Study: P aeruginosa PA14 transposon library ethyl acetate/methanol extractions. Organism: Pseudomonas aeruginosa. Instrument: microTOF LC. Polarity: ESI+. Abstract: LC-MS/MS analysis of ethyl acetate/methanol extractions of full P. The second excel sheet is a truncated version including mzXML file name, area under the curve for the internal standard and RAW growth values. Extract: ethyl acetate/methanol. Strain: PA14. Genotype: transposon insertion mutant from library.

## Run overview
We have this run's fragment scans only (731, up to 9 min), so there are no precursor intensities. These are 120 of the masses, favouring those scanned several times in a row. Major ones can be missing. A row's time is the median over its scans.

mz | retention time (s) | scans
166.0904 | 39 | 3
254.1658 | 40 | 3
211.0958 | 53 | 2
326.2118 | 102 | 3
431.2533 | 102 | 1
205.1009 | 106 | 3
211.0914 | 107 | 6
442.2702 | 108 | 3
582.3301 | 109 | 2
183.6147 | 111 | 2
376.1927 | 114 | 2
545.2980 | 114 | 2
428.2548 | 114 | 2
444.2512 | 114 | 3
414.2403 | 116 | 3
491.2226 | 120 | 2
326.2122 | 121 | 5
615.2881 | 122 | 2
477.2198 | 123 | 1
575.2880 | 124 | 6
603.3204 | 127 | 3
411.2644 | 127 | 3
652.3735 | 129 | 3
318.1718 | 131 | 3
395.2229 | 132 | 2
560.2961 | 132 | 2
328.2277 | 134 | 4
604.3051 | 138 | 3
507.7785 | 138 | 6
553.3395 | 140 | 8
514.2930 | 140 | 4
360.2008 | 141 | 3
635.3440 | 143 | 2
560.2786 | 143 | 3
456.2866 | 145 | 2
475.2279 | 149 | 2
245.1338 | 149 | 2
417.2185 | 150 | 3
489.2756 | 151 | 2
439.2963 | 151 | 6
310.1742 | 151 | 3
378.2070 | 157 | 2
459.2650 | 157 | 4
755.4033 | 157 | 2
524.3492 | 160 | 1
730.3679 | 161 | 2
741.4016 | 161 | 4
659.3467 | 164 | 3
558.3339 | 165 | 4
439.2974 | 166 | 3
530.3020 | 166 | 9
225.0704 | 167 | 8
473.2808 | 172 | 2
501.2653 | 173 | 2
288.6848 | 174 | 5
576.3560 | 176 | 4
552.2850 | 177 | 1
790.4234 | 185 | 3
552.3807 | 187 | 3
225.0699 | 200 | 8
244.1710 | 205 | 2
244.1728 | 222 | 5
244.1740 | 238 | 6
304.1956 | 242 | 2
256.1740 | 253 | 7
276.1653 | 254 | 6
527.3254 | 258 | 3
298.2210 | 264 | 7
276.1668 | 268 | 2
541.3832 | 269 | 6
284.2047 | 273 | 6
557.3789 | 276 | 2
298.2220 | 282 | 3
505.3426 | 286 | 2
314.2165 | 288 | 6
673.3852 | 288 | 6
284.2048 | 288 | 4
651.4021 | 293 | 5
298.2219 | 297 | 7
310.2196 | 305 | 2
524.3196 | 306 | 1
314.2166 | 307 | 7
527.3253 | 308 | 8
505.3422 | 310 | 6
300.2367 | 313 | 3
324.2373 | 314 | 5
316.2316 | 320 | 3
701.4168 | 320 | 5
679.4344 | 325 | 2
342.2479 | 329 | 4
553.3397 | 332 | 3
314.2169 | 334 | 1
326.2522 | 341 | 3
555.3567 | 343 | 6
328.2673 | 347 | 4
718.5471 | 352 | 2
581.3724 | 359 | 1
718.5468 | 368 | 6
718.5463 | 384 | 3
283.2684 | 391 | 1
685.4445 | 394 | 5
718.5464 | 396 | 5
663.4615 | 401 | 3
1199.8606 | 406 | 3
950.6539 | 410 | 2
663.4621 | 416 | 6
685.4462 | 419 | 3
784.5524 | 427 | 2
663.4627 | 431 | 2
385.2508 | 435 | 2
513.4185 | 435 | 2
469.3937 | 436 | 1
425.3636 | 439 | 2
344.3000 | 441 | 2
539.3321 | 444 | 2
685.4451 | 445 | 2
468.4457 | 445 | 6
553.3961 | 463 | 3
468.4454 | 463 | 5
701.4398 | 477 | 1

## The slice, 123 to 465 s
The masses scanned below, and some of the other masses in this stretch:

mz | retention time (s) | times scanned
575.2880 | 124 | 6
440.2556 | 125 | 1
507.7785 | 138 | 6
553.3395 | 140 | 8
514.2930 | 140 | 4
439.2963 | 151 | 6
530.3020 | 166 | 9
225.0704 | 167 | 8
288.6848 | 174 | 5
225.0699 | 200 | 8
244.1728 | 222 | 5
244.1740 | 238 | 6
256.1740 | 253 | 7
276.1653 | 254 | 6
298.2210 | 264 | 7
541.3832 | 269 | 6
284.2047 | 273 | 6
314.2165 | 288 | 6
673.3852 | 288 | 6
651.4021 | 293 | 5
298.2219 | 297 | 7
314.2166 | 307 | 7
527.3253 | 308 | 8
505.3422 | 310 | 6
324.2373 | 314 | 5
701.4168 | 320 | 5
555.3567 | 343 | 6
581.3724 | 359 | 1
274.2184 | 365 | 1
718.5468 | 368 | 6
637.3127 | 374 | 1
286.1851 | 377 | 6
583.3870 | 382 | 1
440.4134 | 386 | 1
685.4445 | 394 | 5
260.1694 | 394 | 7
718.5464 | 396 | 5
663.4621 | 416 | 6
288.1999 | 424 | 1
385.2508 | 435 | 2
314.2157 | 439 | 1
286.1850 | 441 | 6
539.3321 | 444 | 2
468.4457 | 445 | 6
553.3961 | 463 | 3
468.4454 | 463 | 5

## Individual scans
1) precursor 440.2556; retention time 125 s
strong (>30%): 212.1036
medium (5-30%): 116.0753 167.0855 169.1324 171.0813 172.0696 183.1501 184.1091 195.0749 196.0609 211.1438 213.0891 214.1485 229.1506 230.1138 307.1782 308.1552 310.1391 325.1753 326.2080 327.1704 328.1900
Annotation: C20H34N5O6+; most likely C20H33N5O6 as [M+H]+. No structure assigned. This scan alone may not settle the call.
Peaks: 167.0855 = C13H11+; 169.1324 = C9H17N2O+; 171.0813 = C12H11O+; 183.1501 = C10H19N2O+; 184.1091 = C8H14N3O2+; 211.1438 = C11H19N2O2+; 212.1036 = C9H14N3O3+; 230.1138 = C9H16N3O4+; 307.1782 = C15H23N4O3+; 308.1552 = C10H22N5O6+; 310.1391 = C14H20N3O5+; 325.1753 = C16H25N2O5+; 326.2080 = C16H28N3O4+; 327.1704 = C19H23N2O3+

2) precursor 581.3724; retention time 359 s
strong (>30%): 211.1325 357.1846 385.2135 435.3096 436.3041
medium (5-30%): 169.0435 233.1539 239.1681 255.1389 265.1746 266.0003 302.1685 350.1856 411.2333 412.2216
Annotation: C30H54NaO9+; most likely C30H54O9 as [M+Na]+. No structure assigned. This scan alone may not settle the call.
Possible structures for C30H54O9 [M+Na]+ (probability): CCCCCCCC=CC(CC(=O)O)OC(=O)CC(CCCCCCCCC)OC1OC(C)C(O)C(O)C1O (in silico) (0.11); CCCCCCC=CCCCC(CC(=O)OC(CCCCCCC)CC(=O)O)OC1OC(C)C(O)C(O)C1O (0.04); other (0.85)
Peaks: 255.1389 = C17H19O2+; 265.1746 = C14H26NaO3+; 357.1846 = C16H30NaO7+

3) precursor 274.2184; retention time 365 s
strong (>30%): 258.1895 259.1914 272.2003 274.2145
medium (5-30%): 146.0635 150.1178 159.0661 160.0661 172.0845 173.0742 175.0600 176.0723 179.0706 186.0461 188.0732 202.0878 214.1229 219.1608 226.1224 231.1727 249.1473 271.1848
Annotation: Best ion formula, uncertain: C18H28NO+. This scan alone may not settle the call.

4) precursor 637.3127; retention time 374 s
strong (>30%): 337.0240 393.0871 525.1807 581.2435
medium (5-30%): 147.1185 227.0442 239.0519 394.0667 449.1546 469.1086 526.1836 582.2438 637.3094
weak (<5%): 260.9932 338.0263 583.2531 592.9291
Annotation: C33H51O8P2+; most likely C33H50O8P2 as [M+H]+. No structure assigned. This scan alone may not settle the call.
Possible structures for C33H50O8P2 [M+H]+ (probability): CC(C)(C)c1ccc(OP2(=O)OCC3(CO2)COP(=O)(Oc2ccc(C(C)(C)C)cc2C(C)(C)C)OC3)c(C(C)(C)C)c1 (0.30); other (0.70)
Peaks: 147.1185 = C11H15+; 227.0442 = C10H12O4P+; 393.0871 = C15H23O8P2+; 525.1807 = C25H35O8P2+; 581.2435 = C29H43O8P2+; 583.2531 = C29H45O8P2+; 637.3094 = C33H51O8P2+ precursor

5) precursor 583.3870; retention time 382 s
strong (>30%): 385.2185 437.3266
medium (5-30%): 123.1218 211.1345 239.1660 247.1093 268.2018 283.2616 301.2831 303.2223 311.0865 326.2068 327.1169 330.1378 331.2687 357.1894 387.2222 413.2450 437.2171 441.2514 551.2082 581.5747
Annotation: C30H56NaO9+; most likely C30H56O9 as [M+Na]+. No structure assigned. This scan alone may not settle the call.
Possible structures for C30H56O9 [M+Na]+ (probability): CCCCCCCCCC(CC(=O)O)OC(=O)CC(CCCCCCCCC)OC1OC(C)C(O)C(O)C1O (0.45); other (0.55)
Peaks: 211.1345 = C12H19O3+; 239.1660 = C14H23O3+; 283.2616 = C18H35O2+

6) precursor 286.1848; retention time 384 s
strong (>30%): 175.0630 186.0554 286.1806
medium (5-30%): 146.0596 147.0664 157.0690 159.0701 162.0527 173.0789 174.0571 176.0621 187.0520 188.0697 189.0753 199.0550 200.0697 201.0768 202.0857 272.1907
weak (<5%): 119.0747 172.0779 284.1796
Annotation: Likely calcium adduct ion: CaC15H29NNa+.

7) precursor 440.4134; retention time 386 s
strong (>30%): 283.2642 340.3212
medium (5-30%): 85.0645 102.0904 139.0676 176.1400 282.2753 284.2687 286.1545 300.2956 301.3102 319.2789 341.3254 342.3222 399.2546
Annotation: C27H54NO3+; most likely C27H53NO3 as [M+H]+. No structure assigned.
Possible structures for C27H53NO3 [M+H]+ (probability): CCCCCCCCCCCCCCCC(=O)OCCN1C(C)(C)CC(O)CC1(C)C (in silico) (0.22); other (0.78)
Peaks: 85.0645 = C5H9O+; 102.0904 = C5H12NO+; 283.2642 = C18H35O2+; 301.3102 = C19H41O2+; 340.3212 = C21H42NO2+

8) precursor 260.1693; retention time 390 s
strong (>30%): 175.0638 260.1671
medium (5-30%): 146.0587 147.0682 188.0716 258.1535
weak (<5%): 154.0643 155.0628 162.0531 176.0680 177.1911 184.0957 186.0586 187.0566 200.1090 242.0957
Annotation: C16H22NO2+; most likely C16H21NO2 as [M+H]+. No structure assigned.
Possible structures for C16H21NO2 [M+H]+ (probability): 2-heptyl-3-hydroxy-4(1H)-Quinolone, CCCCCCCc1nc2ccccc2c(O)c1O (0.24); other (0.76)
Peaks: 146.0587 = C9H8NO+; 162.0531 = C9H8NO2+; 188.0716 = C11H10NO2+; 200.1090 = C13H14NO+; 260.1671 = C16H22NO2+ precursor

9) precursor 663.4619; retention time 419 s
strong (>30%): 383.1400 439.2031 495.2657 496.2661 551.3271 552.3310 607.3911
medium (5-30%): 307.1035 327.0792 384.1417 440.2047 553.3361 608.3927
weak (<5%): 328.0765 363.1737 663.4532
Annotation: [M+H]+ of C42H63O4P, probably Tris(2,4-di-tert-butylphenyl)phosphate, CC(C)(C)c1ccc(OP(=O)(Oc2ccc(C(C)(C)C)cc2C(C)(C)C)Oc2ccc(C(C)(C)C)cc2C(C)(C)C)c(C(C)(C)C)c1. Likely class: Organic phosphoric acids and derivatives.
Possible structures for C42H63O4P [M+H]+ (probability): Tris(2,4-di-tert-butylphenyl)phosphate, CC(C)(C)c1ccc(OP(=O)(Oc2ccc(C(C)(C)C)cc2C(C)(C)C)Oc2ccc(C(C)(C)C)cc2C(C)(C)C)c(C(C)(C)C)c1 (0.83); other (0.17)
Peaks: 383.1400 = C22H24O4P+; 439.2031 = C26H32O4P+; 495.2657 = C30H40O4P+; 551.3271 = C34H48O4P+; 607.3911 = C38H56O4P+; 663.4532 = C42H64O4P+ precursor

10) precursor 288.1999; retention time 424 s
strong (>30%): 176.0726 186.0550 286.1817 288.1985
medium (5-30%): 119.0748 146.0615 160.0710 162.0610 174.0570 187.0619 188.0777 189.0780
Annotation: Best ion formula, uncertain: C18H26NO2+. This scan alone may not settle the call.

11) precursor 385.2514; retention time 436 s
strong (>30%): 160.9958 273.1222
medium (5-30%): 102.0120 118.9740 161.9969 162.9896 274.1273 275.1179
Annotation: C19H37N4S2+; most likely C19H36N4S2 as [M+H]+. No structure assigned.
Possible structures for C19H36N4S2 [M+H]+ (probability): 6-(dioctylamino)-1H-1,3,5-triazine-2,4-dithione, CCCCCCCCN(CCCCCCCC)c1nc(=S)[nH]c(=S)[nH]1 (0.10); 6-[bis(2-ethylhexyl)amino]-1H-1,3,5-triazine-2,4-dithione, CCCCC(CC)CN(CC(CC)CCCC)c1nc(=S)[nH]c(=S)[nH]1 (0.06); other (0.84)
Peaks: 118.9740 = C2H3N2S2+; 273.1222 = C11H21N4S2+

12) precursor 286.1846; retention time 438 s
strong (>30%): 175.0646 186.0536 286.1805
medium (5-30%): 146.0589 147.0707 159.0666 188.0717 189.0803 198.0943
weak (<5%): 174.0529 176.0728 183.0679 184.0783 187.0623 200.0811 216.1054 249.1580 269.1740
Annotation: Likely calcium adduct ion: CaC17H28N+.

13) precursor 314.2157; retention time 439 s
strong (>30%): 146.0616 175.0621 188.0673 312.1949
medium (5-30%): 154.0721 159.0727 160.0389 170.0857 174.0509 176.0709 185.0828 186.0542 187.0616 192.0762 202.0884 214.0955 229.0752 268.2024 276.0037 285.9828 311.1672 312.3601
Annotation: Best ion formula, uncertain: C20H28NO2+. This scan alone may not settle the call.

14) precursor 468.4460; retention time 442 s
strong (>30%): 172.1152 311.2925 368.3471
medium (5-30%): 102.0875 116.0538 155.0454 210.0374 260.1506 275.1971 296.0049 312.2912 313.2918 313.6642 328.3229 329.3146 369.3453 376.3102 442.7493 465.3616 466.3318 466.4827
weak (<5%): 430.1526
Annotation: [M+H]+ of C29H57NO3; a weak lead is CCCCCCCCCCCCCCCCCC(=O)OCCN1C(C)(C)CC(O)CC1(C)C or something close to it. This scan alone may not settle the call.
Peaks: 311.2925 = C20H39O2+; 312.2912 = C19H38NO2+; 328.3229 = C20H42NO2+

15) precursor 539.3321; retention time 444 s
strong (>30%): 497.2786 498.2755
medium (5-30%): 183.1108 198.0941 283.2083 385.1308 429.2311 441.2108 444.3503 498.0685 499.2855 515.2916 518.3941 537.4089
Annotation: Best ion formula, uncertain: C31H49NaO4P+. Another ion of the same compound would help confirm this.
Peaks: 283.2083 = C20H27O+; 497.2786 = C28H43NaO4P+

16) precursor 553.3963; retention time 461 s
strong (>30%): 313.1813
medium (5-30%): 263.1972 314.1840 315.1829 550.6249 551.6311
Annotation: C30H58NaO5S+; most likely C30H58O5S as [M+Na]+. No structure assigned.
Possible structures for C30H58O5S [M+Na]+ (probability): Didodecyl 3,3'-sulphinylbispropionate, CCCCCCCCCCCCOC(=O)CC[S+]([O-])CCC(=O)OCCCCCCCCCCCC (0.37); other (0.63)
Peaks: 263.1972 = C15H28NaO2+

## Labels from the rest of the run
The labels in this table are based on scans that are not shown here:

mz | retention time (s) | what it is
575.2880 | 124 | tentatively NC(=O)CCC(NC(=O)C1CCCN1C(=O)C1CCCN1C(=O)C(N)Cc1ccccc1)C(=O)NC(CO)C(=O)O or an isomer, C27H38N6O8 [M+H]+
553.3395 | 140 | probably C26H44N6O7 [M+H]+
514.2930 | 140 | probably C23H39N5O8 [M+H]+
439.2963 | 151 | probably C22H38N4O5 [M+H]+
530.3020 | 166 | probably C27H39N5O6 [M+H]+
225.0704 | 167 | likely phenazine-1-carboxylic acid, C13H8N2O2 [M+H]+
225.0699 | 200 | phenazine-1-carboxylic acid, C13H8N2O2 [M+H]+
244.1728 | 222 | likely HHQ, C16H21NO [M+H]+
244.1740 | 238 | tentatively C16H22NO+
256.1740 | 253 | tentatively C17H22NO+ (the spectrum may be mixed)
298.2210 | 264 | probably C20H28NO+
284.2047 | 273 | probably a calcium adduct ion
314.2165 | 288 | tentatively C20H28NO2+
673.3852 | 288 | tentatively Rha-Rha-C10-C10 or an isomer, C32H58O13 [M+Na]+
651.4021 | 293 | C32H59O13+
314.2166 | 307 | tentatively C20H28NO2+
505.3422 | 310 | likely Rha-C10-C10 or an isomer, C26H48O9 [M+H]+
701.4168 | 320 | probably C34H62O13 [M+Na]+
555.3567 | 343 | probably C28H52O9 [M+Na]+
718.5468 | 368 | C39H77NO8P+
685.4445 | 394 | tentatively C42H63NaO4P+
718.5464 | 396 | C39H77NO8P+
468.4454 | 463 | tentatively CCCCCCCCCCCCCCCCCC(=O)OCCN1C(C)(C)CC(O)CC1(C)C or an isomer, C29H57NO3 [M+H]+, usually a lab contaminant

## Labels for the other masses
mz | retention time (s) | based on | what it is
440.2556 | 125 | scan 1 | probably C20H33N5O6 [M+H]+
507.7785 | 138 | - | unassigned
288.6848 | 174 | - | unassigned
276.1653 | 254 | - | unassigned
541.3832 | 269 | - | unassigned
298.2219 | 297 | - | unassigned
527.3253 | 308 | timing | probably [M+Na]+ of the molecule that gives 505.3422 (likely Rha-C10-C10 or an isomer)
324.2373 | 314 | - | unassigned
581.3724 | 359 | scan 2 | probably C30H54O9 [M+Na]+
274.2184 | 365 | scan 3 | tentatively C18H28NO+
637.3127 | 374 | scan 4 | probably C33H50O8P2 [M+H]+
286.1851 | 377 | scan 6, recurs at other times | probably a calcium adduct ion (perhaps background, or a peak's tail)
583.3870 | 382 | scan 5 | probably C30H56O9 [M+Na]+
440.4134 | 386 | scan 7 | probably C27H53NO3 [M+H]+
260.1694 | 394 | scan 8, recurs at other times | probably C16H21NO2 [M+H]+ (perhaps background, or a peak's tail)
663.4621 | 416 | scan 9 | likely Tris(2,4-di-tert-butylphenyl)phosphate, C42H63O4P [M+H]+, usually a lab contaminant
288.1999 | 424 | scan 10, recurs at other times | tentatively C18H26NO2+ (perhaps background, or a peak's tail)
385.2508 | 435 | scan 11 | probably C19H36N4S2 [M+H]+
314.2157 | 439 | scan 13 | tentatively C20H28NO2+
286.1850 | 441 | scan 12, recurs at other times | probably a calcium adduct ion (perhaps background, or a peak's tail)
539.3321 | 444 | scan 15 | tentatively C31H49NaO4P+
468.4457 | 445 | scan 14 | tentatively CCCCCCCCCCCCCCCCCC(=O)OCCN1C(C)(C)CC(O)CC1(C)C or an isomer, C29H57NO3 [M+H]+, usually a lab contaminant
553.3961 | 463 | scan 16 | probably C30H58O5S [M+Na]+

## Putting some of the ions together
- At 310 s, 2 masses probably come from one molecule, likely Rha-C10-C10 or an isomer (C26H48O9): 505.3422 [M+H]+ and 527.3253 [M+Na]+.